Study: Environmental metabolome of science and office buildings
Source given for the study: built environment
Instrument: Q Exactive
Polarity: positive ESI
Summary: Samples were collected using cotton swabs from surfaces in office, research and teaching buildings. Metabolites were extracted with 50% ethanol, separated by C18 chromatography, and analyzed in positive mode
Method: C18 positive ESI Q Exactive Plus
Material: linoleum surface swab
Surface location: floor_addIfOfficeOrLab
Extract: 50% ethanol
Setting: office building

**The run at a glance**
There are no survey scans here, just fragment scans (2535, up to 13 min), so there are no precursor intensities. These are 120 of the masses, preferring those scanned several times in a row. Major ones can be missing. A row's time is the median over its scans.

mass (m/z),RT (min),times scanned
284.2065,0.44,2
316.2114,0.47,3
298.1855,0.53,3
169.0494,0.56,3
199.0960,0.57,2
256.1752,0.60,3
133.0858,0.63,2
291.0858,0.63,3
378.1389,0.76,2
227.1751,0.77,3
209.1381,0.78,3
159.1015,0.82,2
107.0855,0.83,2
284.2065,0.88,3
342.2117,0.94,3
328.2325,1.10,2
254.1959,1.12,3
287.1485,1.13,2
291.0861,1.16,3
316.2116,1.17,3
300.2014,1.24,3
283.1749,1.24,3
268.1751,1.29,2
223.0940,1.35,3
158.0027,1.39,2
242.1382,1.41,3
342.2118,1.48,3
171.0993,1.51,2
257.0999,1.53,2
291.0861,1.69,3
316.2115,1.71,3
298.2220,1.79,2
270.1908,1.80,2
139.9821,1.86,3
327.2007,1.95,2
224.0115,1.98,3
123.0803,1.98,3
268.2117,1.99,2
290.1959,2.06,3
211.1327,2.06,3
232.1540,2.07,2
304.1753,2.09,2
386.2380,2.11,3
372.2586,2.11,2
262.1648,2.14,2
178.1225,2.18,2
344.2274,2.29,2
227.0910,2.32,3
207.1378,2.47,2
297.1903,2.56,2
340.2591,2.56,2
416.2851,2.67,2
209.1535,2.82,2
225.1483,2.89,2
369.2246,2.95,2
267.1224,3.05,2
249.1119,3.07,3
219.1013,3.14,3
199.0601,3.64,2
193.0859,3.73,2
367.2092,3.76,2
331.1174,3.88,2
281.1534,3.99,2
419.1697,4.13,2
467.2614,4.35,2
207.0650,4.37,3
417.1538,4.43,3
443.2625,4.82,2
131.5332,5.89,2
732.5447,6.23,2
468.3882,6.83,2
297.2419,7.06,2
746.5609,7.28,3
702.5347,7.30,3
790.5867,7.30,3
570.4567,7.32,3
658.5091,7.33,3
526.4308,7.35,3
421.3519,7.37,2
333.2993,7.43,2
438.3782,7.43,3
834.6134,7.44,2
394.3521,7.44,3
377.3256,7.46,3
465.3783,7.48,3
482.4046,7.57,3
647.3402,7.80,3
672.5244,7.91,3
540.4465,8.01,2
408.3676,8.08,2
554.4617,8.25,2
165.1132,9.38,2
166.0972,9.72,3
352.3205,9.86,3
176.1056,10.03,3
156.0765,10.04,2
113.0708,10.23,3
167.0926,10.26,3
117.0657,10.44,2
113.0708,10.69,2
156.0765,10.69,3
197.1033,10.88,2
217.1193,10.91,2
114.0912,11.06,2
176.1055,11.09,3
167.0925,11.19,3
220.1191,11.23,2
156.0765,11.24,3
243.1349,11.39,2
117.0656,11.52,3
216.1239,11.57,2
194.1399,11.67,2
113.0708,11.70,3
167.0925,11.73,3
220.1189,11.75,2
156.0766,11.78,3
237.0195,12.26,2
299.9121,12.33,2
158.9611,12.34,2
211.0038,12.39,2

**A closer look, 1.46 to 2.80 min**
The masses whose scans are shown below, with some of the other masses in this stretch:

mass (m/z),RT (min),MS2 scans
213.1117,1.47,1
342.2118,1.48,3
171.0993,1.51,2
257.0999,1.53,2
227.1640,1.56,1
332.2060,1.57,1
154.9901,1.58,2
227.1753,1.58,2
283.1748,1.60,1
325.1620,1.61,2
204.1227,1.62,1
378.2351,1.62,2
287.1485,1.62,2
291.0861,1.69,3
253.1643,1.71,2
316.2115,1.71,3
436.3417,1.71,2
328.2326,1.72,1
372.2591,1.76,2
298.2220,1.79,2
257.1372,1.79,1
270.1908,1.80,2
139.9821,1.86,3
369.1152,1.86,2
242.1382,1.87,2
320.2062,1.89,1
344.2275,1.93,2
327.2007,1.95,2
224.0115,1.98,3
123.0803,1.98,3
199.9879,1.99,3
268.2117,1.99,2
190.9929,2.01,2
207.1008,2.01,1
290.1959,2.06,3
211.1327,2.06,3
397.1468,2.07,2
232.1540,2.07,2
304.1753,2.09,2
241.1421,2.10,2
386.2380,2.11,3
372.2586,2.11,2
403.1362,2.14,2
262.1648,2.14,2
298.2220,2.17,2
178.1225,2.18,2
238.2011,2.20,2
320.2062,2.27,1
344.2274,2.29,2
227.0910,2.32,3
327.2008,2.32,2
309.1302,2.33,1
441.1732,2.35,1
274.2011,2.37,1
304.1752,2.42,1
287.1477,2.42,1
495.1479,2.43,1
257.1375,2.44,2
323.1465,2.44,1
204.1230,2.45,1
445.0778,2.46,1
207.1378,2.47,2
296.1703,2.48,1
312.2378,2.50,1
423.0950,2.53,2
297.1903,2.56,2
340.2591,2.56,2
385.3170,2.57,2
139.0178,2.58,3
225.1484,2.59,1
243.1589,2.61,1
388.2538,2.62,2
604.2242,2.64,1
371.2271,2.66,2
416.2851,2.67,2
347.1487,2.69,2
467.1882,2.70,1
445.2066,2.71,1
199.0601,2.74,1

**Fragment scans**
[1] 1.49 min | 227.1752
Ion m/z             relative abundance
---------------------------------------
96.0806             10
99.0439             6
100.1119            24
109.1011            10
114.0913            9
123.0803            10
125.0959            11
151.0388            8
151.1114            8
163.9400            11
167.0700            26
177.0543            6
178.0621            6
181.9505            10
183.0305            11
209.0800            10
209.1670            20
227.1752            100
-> Best ion formula, uncertain: C12H23N2O2+. This scan alone may not settle the call.

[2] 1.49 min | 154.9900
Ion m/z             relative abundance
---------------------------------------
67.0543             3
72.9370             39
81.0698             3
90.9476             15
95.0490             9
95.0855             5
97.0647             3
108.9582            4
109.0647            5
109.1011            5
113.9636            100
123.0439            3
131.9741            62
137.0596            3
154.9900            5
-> Reads as inorganic or metal-containing ion. Estimated probability 0.80.

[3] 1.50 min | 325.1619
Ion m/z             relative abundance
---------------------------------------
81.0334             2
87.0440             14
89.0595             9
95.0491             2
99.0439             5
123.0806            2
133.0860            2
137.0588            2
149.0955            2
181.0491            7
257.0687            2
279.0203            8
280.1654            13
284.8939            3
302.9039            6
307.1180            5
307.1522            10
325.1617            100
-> Likely formula C15H26O6 ([M+Na]+, ion C15H26NaO6+). This scan alone may not settle the call. Estimated probability 0.88.
Peak assignments:
  m/z 81.0334 C5H5O+
  m/z 87.0440 C4H7O2+
  m/z 89.0595 C4H9O2+
  m/z 95.0491 C6H7O+
  m/z 99.0439 C5H7O2+
  m/z 123.0806 C8H11O+
  m/z 133.0860 C6H13O3+ (loss of C9H13NaO3)
  m/z 137.0588 C8H9O2+
  m/z 149.0955 C10H13O+
  m/z 307.1522 C15H24NaO5+ (loss of H2O)
  m/z 325.1617 precursor

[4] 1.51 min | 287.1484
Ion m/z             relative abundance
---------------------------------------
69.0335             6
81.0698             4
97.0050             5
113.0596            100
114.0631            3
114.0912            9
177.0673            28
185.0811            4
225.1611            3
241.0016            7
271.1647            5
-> Tentatively C=C(C)C(=O)OCCOCCOCCOC(=O)C(=C)C (C14H22O6, [M+H]+). Estimated probability 0.51.
Peak assignments:
  m/z 69.0335 C4H5O+
  m/z 113.0596 C6H9O2+ (loss of C8H14O4)
  m/z 185.0811 C9H13O4+ (loss of C5H10O2)
Ranked candidates for C14H22O6 [M+H]+:
  C=C(C)C(=O)OCCOCCOCCOC(=O)C(=C)C: 0.51
  not listed: 0.49

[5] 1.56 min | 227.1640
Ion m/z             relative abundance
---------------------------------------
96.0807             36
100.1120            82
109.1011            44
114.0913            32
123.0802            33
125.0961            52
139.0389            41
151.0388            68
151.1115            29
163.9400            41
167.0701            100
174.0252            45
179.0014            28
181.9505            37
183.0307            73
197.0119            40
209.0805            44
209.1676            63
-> Best ion formula, uncertain: C13H23O3+. This scan alone may not settle the call. Much of the strong signal is not assigned to this ion.

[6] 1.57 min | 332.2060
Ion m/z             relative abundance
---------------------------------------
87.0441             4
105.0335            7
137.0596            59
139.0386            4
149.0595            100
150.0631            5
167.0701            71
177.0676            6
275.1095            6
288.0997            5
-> Likely formula C16H26O6 ([M+NH4]+, ion C16H30NO6+). This scan alone may not settle the call. Estimated probability 0.72.
Peak assignments:
  m/z 87.0441 C4H7O2+
  m/z 105.0335 C7H5O+
  m/z 137.0596 C8H9O2+
  m/z 149.0595 C9H9O2+
  m/z 167.0701 C9H11O3+

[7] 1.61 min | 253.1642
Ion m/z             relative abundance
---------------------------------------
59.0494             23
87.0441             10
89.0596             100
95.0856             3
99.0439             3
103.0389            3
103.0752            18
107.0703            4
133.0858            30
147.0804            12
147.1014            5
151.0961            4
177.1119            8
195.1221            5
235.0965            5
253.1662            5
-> Level 3: related to the [M+H]+ ion of Tetraethyleneglycol monobutyl ether, CCCCOCCOCCOCCOCCO, with +O -CH2 (+1.9793 Da). That gives C11H24O6 ([M+H]+). Treat the relationship as a lead only.
Peak assignments:
  m/z 59.0494 C3H7O+ (loss of C8H18O5)
  m/z 87.0441 C4H7O2+
  m/z 89.0596 C4H9O2+ (loss of C7H16O4)
  m/z 103.0752 C5H11O2+ (loss of C6H14O4)
  m/z 107.0703 C4H11O3+ (loss of C7H14O3)
  m/z 133.0858 C6H13O3+ (loss of C5H12O3)
  m/z 147.1014 C7H15O3+ (loss of C4H10O3)
  m/z 151.0961 C6H15O4+ (loss of C5H10O2)
  m/z 177.1119 C8H17O4+ (loss of C3H8O2)
  m/z 195.1221 C8H19O5+ (loss of C3H6O)
  m/z 253.1662 precursor

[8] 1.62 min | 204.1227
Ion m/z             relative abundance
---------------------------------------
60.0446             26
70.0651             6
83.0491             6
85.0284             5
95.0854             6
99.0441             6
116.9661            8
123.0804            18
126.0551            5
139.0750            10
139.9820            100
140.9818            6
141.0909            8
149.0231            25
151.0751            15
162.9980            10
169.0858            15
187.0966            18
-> The ion is C9H18NO4+. Much of the strong signal is not assigned to this ion.

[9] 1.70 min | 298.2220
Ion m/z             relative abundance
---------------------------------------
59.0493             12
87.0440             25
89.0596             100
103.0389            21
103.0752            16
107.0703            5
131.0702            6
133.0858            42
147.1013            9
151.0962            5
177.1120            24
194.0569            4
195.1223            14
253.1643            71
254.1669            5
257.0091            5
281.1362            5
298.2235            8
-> Best ion formula, uncertain: C13H32NO6+. Estimated probability 0.61.
Peak assignments:
  m/z 59.0493 C3H7O+
  m/z 87.0440 C4H7O2+
  m/z 89.0596 C4H9O2+
  m/z 103.0389 C4H7O3+
  m/z 103.0752 C5H11O2+
  m/z 107.0703 C4H11O3+ (loss of C9H21NO3)
  m/z 131.0702 C6H11O3+
  m/z 133.0858 C6H13O3+
  m/z 147.1013 C7H15O3+
  m/z 151.0962 C6H15O4+ (loss of C7H17NO2)
  m/z 195.1223 C8H19O5+ (loss of C5H13NO)
  m/z 253.1643 C11H25O6+ (loss of C2H7N)
  m/z 298.2235 precursor

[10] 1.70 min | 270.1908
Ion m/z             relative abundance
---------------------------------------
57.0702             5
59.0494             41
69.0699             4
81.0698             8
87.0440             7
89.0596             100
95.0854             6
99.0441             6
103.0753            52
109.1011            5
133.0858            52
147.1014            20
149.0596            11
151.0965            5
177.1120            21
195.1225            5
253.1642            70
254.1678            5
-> Likely 2,5,8,11,14-Pentaoxahexadecan-16-ol, COCCOCCOCCOCCOCCO (C11H24O6, [M+NH4]+). Estimated probability 0.86. Likely class: Organooxygen compounds.
Peak assignments:
  m/z 57.0702 C4H9+
  m/z 59.0494 C3H7O+
  m/z 69.0699 C5H9+
  m/z 81.0698 C6H9+
  m/z 87.0440 C4H7O2+
  m/z 89.0596 C4H9O2+
  m/z 95.0854 C7H11+
  m/z 99.0441 C5H7O2+
  m/z 103.0753 C5H11O2+
  m/z 109.1011 C8H13+
  m/z 133.0858 C6H13O3+
  m/z 147.1014 C7H15O3+
  m/z 151.0965 C6H15O4+ (loss of C5H13NO2)
  m/z 177.1120 C8H17O4+
  m/z 195.1225 C8H19O5+ (loss of C3H9NO)
  m/z 253.1642 C11H25O6+ (loss of NH3)
Ranked candidates for C11H24O6 [M+NH4]+:
  2,5,8,11,14-Pentaoxahexadecan-16-ol, COCCOCCOCCOCCOCCO: 0.86
  not listed: 0.14

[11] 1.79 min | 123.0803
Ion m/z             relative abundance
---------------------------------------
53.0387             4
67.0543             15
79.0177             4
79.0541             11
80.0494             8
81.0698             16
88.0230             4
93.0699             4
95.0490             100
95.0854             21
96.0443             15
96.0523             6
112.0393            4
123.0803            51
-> Likely formula C8H10O ([M+H]+, ion C8H11O+). Estimated probability 0.85.
Peak assignments:
  m/z 67.0543 C5H7+ (loss of C3H4O)
  m/z 79.0541 C6H7+ (loss of C2H4O)
  m/z 81.0698 C6H9+ (loss of C2H2O)
  m/z 95.0490 C6H7O+ (loss of C2H4)
  m/z 95.0854 C7H11+ (loss of CO)
  m/z 123.0803 precursor

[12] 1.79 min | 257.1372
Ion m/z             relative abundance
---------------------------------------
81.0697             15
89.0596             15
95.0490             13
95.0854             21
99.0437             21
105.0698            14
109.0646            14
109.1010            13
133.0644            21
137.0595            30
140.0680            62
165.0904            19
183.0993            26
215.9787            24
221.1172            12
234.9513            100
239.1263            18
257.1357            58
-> Best ion formula, uncertain: C13H21O5+. This ion alone may not settle the call. Estimated probability 0.57.
Peak assignments:
  m/z 81.0697 C6H9+ (loss of C7H12O5)
  m/z 89.0596 C4H9O2+ (loss of C9H12O3)
  m/z 95.0490 C6H7O+ (loss of C7H14O4)
  m/z 95.0854 C7H11+ (loss of C6H10O5)
  m/z 99.0437 C5H7O2+ (loss of C8H14O3)
  m/z 105.0698 C8H9+ (loss of C5H12O5)
  m/z 109.0646 C7H9O+ (loss of C6H12O4)
  m/z 109.1010 C8H13+ (loss of C5H8O5)
  m/z 133.0644 C9H9O+
  m/z 137.0595 C8H9O2+ (loss of C5H12O3)
  m/z 165.0904 C10H13O2+ (loss of C3H8O3)
  m/z 221.1172 C13H17O3+ (loss of 2 H2O)
  m/z 257.1357 precursor

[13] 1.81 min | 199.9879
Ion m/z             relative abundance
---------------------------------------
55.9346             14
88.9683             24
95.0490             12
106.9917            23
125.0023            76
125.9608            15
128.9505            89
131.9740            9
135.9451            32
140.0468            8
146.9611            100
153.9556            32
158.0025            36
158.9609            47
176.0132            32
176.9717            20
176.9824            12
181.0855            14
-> Reads as iron adduct ion (FeC5H8N2O3+). Estimated probability 0.95.

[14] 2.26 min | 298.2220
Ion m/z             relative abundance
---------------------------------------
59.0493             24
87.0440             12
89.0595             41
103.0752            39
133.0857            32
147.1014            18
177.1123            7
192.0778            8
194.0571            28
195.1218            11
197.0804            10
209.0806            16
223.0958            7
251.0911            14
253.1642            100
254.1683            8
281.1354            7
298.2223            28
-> Likely formula C13H28O6 ([M+NH4]+, ion C13H32NO6+). Estimated probability 0.93.
Peak assignments:
  m/z 59.0493 C3H7O+
  m/z 87.0440 C4H7O2+
  m/z 89.0595 C4H9O2+
  m/z 103.0752 C5H11O2+
  m/z 133.0857 C6H13O3+
  m/z 147.1014 C7H15O3+
  m/z 195.1218 C8H19O5+ (loss of C5H13NO)
  m/z 253.1642 C11H25O6+ (loss of C2H7N)
  m/z 298.2223 precursor

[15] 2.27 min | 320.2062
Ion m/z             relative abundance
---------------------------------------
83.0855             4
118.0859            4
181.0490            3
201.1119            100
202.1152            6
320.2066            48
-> The ion is C15H30NO6+. Estimated probability 0.97. Likely class: Carboxylic acids and derivatives. This scan alone may not settle the call.
Peak assignments:
  m/z 83.0855 C6H11+
  m/z 201.1119 C10H17O4+ (loss of C5H13NO2)
  m/z 320.2066 precursor

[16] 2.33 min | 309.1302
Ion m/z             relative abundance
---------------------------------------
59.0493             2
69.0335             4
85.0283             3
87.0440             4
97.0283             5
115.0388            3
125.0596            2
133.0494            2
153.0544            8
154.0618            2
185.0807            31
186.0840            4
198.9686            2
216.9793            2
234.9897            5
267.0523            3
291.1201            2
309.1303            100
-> Likely formula C14H22O6 ([M+Na]+, ion C14H22NaO6+). Estimated probability 0.80.
Peak assignments:
  m/z 59.0493 C3H7O+
  m/z 69.0335 C4H5O+
  m/z 85.0283 C4H5O2+
  m/z 87.0440 C4H7O2+
  m/z 97.0283 C5H5O2+
  m/z 115.0388 C5H7O3+ (loss of C9H15NaO3)
  m/z 125.0596 C7H9O2+ (loss of C7H13NaO4)
  m/z 133.0494 C5H9O4+ (loss of C9H13NaO2)
  m/z 153.0544 C8H9O3+ (loss of C6H13NaO3)
  m/z 185.0807 C9H13O4+ (loss of C5H9NaO2)
  m/z 291.1201 C14H20NaO5+ (loss of H2O)
  m/z 309.1303 precursor

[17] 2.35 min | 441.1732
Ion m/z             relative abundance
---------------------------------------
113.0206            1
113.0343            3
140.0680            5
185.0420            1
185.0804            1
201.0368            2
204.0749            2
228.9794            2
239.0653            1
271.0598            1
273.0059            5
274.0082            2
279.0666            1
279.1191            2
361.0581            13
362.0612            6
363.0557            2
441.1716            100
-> The ion is C19H30NaO10+. This scan alone may not settle the call.

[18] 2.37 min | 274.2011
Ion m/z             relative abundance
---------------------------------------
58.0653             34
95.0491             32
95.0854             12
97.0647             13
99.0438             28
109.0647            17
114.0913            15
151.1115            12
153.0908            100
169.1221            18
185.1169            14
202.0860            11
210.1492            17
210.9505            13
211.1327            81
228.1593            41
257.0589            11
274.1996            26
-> Best ion formula, uncertain: C14H28NO4+. Estimated probability 0.81.
Peak assignments:
  m/z 95.0491 C6H7O+
  m/z 95.0854 C7H11+ (loss of C7H17NO4)
  m/z 97.0647 C6H9O+ (loss of C8H19NO3)
  m/z 99.0438 C5H7O2+ (loss of C9H21NO2)
  m/z 109.0647 C7H9O+
  m/z 169.1221 C10H17O2+ (loss of C4H11NO2)
  m/z 185.1169 C10H17O3+ (loss of C4H11NO)
  m/z 210.1492 C12H20NO2+
  m/z 211.1327 C12H19O3+
  m/z 228.1593 C12H22NO3+ (loss of C2H6O)
  m/z 274.1996 precursor

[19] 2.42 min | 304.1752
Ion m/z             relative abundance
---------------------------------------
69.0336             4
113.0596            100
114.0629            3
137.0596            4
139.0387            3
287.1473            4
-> Comes out with scan 16, and together they fit one molecule, C14H22O6, as [M+Na]+ there and [M+NH4]+ here. Likely C=C(C)C(=O)OCCOCCOCCOC(=O)C(=C)C (C14H22O6, [M+NH4]+). Estimated probability 0.77. Likely class: Carboxylic acids and derivatives.
Peak assignments:
  m/z 69.0336 C4H5O+
  m/z 113.0596 C6H9O2+ (loss of C8H17NO4)
  m/z 137.0596 C8H9O2+
Ranked candidates for C14H22O6 [M+NH4]+:
  C=C(C)C(=O)OCCOCCOCCOC(=O)C(=C)C: 0.77
  not listed: 0.23

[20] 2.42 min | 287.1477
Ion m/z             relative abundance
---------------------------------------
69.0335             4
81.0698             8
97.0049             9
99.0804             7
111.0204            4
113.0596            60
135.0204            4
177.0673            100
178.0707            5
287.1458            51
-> Elutes with scan 19, and together they fit one molecule, C14H22O6, as [M+NH4]+ there and [M+H]+ here. Without that clue: Fragments with one fitting formula: 113.0596 C6H9O2+, 99.0804 C6H11O+, 81.0698 C6H9+. Formula: undetermined. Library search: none.

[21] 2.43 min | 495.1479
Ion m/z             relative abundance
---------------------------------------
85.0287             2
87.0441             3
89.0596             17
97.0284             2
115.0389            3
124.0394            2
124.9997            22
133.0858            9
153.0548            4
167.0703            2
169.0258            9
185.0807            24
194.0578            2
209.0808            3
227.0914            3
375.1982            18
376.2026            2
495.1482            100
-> Fragments with one fitting formula: 167.0703 C9H11O3+, 153.0548 C8H9O3+, 133.0858 C6H13O3+, 124.0394 C6H6NO2+, 115.0389 C5H7O3+, 97.0284 C5H5O2+, 89.0596 C4H9O2+, 87.0441 C4H7O2+, 85.0287 C4H5O2+. Formula: undetermined. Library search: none.

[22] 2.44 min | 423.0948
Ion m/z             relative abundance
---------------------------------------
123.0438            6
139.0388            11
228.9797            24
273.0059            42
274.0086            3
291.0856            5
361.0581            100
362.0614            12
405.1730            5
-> Likely O=C(OCCOCCO)c1cc(C(=O)OCCOCCO)cc(S(=O)(=O)O)c1 (C16H22O11S, [M+H]+). Estimated probability 0.74. Likely class: Benzene and substituted derivatives.
Peak assignments:
  m/z 123.0438 C7H7O2+
  m/z 139.0388 C7H7O3+
  m/z 228.9797 C8H5O6S+ (loss of C8H18O5)
  m/z 273.0059 C10H9O7S+ (loss of C6H14O4)
  m/z 291.0856 C15H15O6+
  m/z 361.0581 C14H17O9S+ (loss of C2H6O2)
Ranked candidates for C16H22O11S [M+H]+:
  O=C(OCCOCCO)c1cc(C(=O)OCCOCCO)cc(S(=O)(=O)O)c1: 0.74
  not listed: 0.26

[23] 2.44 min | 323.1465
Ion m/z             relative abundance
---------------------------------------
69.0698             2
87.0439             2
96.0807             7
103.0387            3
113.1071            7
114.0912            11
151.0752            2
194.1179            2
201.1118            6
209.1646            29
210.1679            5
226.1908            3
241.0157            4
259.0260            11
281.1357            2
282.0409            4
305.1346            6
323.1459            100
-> Likely formula C15H24O6 ([M+Na]+, ion C15H24NaO6+).

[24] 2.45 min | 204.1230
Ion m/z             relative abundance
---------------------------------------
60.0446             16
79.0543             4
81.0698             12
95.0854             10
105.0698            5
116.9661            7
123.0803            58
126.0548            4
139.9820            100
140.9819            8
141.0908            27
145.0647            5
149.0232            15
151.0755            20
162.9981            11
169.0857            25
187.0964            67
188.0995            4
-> Likely formula C9H14O4 ([M+NH4]+, ion C9H18NO4+). Estimated probability 0.97.
Peak assignments:
  m/z 81.0698 C6H9+ (loss of C3H9NO4)
  m/z 95.0854 C7H11+ (loss of C2H7NO4)
  m/z 105.0698 C8H9+
  m/z 123.0803 C8H11O+
  m/z 141.0908 C8H13O2+ (loss of CH5NO2)
  m/z 151.0755 C9H11O2+ (loss of 2 H2O + NH3)
  m/z 169.0857 C9H13O3+ (loss of H2O + NH3)
  m/z 187.0964 C9H15O4+ (loss of NH3)

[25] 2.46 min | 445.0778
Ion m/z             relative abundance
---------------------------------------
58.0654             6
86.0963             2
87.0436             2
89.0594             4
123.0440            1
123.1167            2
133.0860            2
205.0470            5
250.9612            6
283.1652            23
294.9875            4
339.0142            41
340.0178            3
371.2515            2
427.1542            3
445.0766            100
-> Elutes with scan 22, and together they fit one molecule, C16H22O11S, as [M+H]+ there and [M+Na]+ here. Tentatively O=C(OCCOCCO)c1cc(C(=O)OCCOCCO)cc(S(=O)(=O)O)c1 (C16H22O11S, [M+Na]+). This ion alone may not settle the call. Estimated probability 0.63.
Peak assignments:
  m/z 87.0436 C4H7O2+
  m/z 89.0594 C4H9O2+
  m/z 123.1167 C9H15+
  m/z 205.0470 C9H10NaO4+
  m/z 294.9875 C10H8NaO7S+ (loss of C6H14O4)
  m/z 339.0142 C12H12NaO8S+ (loss of C4H10O3)
  m/z 445.0766 precursor

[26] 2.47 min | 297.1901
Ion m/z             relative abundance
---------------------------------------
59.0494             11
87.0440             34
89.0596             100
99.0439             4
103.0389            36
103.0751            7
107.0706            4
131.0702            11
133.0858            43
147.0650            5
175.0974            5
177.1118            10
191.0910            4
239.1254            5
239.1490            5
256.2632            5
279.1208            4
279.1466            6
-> Likely formula C13H28O7 ([M+H]+, ion C13H29O7+). Estimated probability 0.93. Likely class: Organooxygen compounds.
Peak assignments:
  m/z 59.0494 C3H7O+
  m/z 87.0440 C4H7O2+
  m/z 89.0596 C4H9O2+
  m/z 99.0439 C5H7O2+
  m/z 103.0389 C4H7O3+
  m/z 103.0751 C5H11O2+ (loss of C8H18O5)
  m/z 107.0706 C4H11O3+ (loss of C9H18O4)
  m/z 131.0702 C6H11O3+
  m/z 133.0858 C6H13O3+ (loss of C7H16O4)
  m/z 147.0650 C6H11O4+
  m/z 177.1118 C8H17O4+ (loss of C5H12O3)
  m/z 239.1490 C10H23O6+ (loss of C3H6O)
Ranked candidates for C13H28O7 [M+H]+:
  hexaethylene glycol monomethyl ether, COCCOCCOCCOCCOCCOCCO: 0.19
  CC(CO)OCCOCCOCCOCCOCCO (in silico): 0.11
  OCCCOCCOCCOCCOCCOCCO: 0.10
  CC(O)COCCOCCOCCOCCOCCO: 0.09
  not listed: 0.51

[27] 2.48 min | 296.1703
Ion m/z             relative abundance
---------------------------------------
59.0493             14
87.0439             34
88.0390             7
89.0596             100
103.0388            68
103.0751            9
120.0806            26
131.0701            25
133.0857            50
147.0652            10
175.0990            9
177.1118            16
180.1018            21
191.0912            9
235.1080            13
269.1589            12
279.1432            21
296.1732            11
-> The ion is C12H26NO7+. Estimated probability 0.96.
Peak assignments:
  m/z 59.0493 C3H7O+
  m/z 87.0439 C4H7O2+
  m/z 89.0596 C4H9O2+
  m/z 103.0388 C4H7O3+ (loss of C8H19NO4)
  m/z 103.0751 C5H11O2+ (loss of C7H15NO5)
  m/z 131.0701 C6H11O3+ (loss of C6H15NO4)
  m/z 133.0857 C6H13O3+ (loss of C6H13NO4)
  m/z 147.0652 C6H11O4+ (loss of C6H15NO3)
  m/z 177.1118 C8H17O4+ (loss of C4H9NO3)
  m/z 180.1018 C10H14NO2+
  m/z 191.0912 C8H15O5+ (loss of C4H11NO2)
  m/z 269.1589 C11H25O7+ (loss of HCN)
  m/z 279.1432 C12H23O7+ (loss of NH3)
  m/z 296.1732 precursor

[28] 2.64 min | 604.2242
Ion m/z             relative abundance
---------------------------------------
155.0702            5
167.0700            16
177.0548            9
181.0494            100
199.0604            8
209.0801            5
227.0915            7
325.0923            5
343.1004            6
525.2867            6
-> Likely formula C26H34O15 ([M+NH4]+, ion C26H38NO15+). Estimated probability 0.99. Likely class: Tannins.
Peak assignments:
  m/z 155.0702 C8H11O3+
  m/z 167.0700 C9H11O3+
  m/z 177.0548 C10H9O3+
  m/z 181.0494 C9H9O4+
  m/z 199.0604 C9H11O5+
  m/z 209.0801 C11H13O4+
  m/z 227.0915 C11H15O5+
  m/z 325.0923 C15H17O8+
Ranked candidates for C26H34O15 [M+NH4]+:
  COc1cc(C(=O)OCC2OC(OC(CO)C(O)c3cc(OC)c(O)c(OC)c3)C(O)C(O)C2O)cc(OC)c1O: 0.45
  COc1cc(C(=O)OCC2OC(Oc3c(OC)cc(C(O)C(O)CO)cc3OC)C(O)C(O)C2O)cc(OC)c1O (in silico): 0.10
  not listed: 0.45

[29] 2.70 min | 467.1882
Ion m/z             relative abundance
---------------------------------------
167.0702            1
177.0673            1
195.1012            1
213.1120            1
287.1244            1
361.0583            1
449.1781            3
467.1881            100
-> Likely formula C21H32O10 ([M+Na]+, ion C21H32NaO10+). Estimated probability 0.94.
Peak assignments:
  m/z 167.0702 C9H11O3+
  m/z 195.1012 C11H15O3+
  m/z 213.1120 C11H17O4+
  m/z 287.1244 C15H20NaO4+ (loss of C6H12O6)
  m/z 449.1781 C21H30NaO9+ (loss of H2O)
  m/z 467.1881 precursor

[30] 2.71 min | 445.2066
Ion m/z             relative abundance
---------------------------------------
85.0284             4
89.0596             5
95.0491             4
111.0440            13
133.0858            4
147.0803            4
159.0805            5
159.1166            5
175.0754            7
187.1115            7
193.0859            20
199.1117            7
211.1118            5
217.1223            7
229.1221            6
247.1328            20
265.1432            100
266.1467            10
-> Comes out with scan 29, and together they fit one molecule, C21H32O10, as [M+Na]+ there and [M+H]+ here. C21H32O10, [M+H]+, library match (level 2). SMILES CC(C=CC1(O)C2(C)COC1(C)CC(OC1OC(CO)C(O)C(O)C1O)C2)=CC(=O)O Stereochemistry is not determined. (Lipids and lipid-like molecules > Prenol lipids).
Peak assignments:
  m/z 85.0284 C4H5O2+
  m/z 95.0491 C6H7O+
  m/z 111.0440 C6H7O2+
  m/z 147.0803 C10H11O+
  m/z 159.0805 C11H11O+
  m/z 159.1166 C12H15+
  m/z 175.0754 C11H11O2+
  m/z 187.1115 C13H15O+
  m/z 193.0859 C11H13O3+
  m/z 199.1117 C14H15O+
  m/z 211.1118 C15H15O+
  m/z 217.1223 C14H17O2+
  m/z 229.1221 C15H17O2+
  m/z 247.1328 C15H19O3+ (loss of C6H14O7)
  m/z 265.1432 C15H21O4+ (loss of C6H12O6)

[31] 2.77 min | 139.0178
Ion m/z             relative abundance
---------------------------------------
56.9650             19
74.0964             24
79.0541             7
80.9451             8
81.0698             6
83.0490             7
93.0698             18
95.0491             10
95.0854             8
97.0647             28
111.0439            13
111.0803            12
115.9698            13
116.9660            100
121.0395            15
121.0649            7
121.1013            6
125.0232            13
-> Formula: undetermined. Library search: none.

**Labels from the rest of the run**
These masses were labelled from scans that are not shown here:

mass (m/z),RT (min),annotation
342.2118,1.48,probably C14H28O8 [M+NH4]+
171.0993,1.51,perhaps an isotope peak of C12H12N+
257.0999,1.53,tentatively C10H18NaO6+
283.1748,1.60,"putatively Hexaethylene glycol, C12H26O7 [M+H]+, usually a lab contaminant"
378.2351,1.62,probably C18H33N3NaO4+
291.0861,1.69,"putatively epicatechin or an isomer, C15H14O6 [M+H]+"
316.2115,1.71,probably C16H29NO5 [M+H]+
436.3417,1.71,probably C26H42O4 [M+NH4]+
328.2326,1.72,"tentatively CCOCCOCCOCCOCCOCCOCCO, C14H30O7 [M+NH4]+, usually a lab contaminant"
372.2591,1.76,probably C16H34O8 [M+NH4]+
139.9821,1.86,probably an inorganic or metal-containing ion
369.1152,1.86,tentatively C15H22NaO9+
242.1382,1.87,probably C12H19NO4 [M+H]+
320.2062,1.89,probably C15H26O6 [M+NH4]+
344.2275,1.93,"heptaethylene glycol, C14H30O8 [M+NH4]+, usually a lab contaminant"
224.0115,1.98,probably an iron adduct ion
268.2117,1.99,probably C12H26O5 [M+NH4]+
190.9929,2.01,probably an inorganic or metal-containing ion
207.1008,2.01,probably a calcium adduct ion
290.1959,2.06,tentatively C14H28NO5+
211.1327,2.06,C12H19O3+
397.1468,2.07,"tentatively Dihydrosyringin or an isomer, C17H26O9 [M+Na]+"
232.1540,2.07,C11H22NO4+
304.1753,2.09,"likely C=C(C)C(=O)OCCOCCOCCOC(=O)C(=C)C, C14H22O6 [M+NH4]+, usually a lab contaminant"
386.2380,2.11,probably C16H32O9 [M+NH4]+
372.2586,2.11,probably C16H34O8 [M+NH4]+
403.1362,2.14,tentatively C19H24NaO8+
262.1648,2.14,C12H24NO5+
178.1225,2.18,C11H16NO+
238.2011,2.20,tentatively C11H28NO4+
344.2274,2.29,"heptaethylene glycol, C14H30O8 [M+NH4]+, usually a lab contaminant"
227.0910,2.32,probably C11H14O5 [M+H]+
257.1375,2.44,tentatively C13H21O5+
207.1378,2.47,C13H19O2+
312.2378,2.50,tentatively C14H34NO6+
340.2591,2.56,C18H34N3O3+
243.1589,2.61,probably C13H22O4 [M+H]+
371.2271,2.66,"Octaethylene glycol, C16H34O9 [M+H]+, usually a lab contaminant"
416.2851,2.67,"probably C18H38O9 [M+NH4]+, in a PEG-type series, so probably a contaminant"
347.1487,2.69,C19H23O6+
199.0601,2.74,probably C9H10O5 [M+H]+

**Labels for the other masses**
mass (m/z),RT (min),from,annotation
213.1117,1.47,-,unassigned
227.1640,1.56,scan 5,tentatively C13H23O3+ (the spectrum may be mixed)
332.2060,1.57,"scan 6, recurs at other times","probably C16H26O6 [M+NH4]+ (perhaps background, or a peak's tail)"
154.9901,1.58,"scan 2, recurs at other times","probably an inorganic or metal-containing ion (perhaps background, or a peak's tail)"
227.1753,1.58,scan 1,tentatively C12H23N2O2+
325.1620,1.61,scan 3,probably C15H26O6 [M+Na]+
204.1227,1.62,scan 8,probably C9H18NO4+ (the spectrum may be mixed)
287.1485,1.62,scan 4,"tentatively C=C(C)C(=O)OCCOCCOCCOC(=O)C(=C)C, C14H22O6 [M+H]+, usually a lab contaminant"
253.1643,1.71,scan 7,probably C11H24O6 [M+H]+
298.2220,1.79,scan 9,tentatively C13H32NO6+
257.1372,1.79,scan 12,tentatively C13H21O5+
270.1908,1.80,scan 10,"likely 2,5,8,11,14-Pentaoxahexadecan-16-ol, C11H24O6 [M+NH4]+, usually a lab contaminant"
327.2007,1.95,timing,"probably [M+H]+ of the molecule that gives 344.2275 (heptaethylene glycol), usually a lab contaminant"
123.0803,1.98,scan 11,probably C8H10O [M+H]+
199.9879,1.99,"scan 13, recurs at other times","probably an iron adduct ion (perhaps background, or a peak's tail)"
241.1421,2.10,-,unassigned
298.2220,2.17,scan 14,probably C13H28O6 [M+NH4]+
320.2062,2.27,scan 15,probably C15H30NO6+
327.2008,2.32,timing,"probably [M+H]+ of the molecule that gives 344.2274 (heptaethylene glycol), usually a lab contaminant"
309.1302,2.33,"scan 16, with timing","probably [M+Na]+ of the molecule that gives 304.1752 (likely C=C(C)C(=O)OCCOCCOCCOC(=O)C(=C)C), usually a lab contaminant"
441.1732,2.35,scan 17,probably C19H30NaO10+
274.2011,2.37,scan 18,tentatively C14H28NO4+
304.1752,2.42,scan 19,"likely C=C(C)C(=O)OCCOCCOCCOC(=O)C(=C)C, C14H22O6 [M+NH4]+, usually a lab contaminant"
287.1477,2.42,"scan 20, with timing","probably [M+H]+ of the molecule that gives 304.1752 (likely C=C(C)C(=O)OCCOCCOCCOC(=O)C(=C)C), usually a lab contaminant"
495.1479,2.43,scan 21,unassigned
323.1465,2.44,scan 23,probably C15H24O6 [M+Na]+
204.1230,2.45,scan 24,probably C9H14O4 [M+NH4]+
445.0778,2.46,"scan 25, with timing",probably [M+Na]+ of the molecule that gives 423.0950 (C16H22O11S)
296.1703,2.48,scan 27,C12H26NO7+
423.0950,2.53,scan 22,"likely O=C(OCCOCCO)c1cc(C(=O)OCCOCCO)cc(S(=O)(=O)O)c1, C16H22O11S [M+H]+"
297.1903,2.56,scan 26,probably C13H28O7 [M+H]+
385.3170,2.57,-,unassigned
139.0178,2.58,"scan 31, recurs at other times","unassigned (perhaps background, or a peak's tail)"
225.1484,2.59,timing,probably [M+H-H2O]+ of the molecule that gives 243.1589 (C13H22O4)
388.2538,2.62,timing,"probably [M+NH4]+ of the molecule that gives 371.2271 (Octaethylene glycol), usually a lab contaminant"
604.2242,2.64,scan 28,probably C26H34O15 [M+NH4]+
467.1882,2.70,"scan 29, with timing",probably [M+Na]+ of the molecule that gives 445.2066 (C21H32O10)
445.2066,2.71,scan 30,"putatively CC(C=CC1(O)C2(C)COC1(C)CC(OC1OC(CO)C(O)C(O)C1O)C2)=CC(=O)O or an isomer, C21H32O10 [M+H]+"

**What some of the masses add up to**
- At 1.93 min, 2 masses probably come from one molecule, heptaethylene glycol (C14H30O8), usually a lab contaminant: 344.2275 [M+NH4]+ and 327.2007 [M+H]+.
- At 2.29 min, 2 masses probably come from one molecule, heptaethylene glycol (C14H30O8), usually a lab contaminant: 344.2274 [M+NH4]+ and 327.2008 [M+H]+.
- At 2.42 min, 3 masses probably come from one molecule, likely C=C(C)C(=O)OCCOCCOCCOC(=O)C(=C)C (C14H22O6), usually a lab contaminant: 304.1752 [M+NH4]+, 287.1477 [M+H]+ and 309.1302 [M+Na]+.
- At 2.53 min, 2 masses probably come from one molecule, likely O=C(OCCOCCO)c1cc(C(=O)OCCOCCO)cc(S(=O)(=O)O)c1 (C16H22O11S): 423.0950 [M+H]+ and 445.0778 [M+Na]+.
- At 2.61 min, 2 masses probably come from one molecule, C13H22O4: 243.1589 [M+H]+ and 225.1484 [M+H-H2O]+.
- At 2.66 min, 2 masses probably come from one molecule, Octaethylene glycol (C16H34O9), usually a lab contaminant: 371.2271 [M+H]+ and 388.2538 [M+NH4]+.
- At 2.71 min, 2 masses probably come from one molecule, putatively CC(C=CC1(O)C2(C)COC1(C)CC(OC1OC(CO)C(O)C(O)C1O)C2)=CC(=O)O or an isomer (C21H32O10): 445.2066 [M+H]+ and 467.1882 [M+Na]+.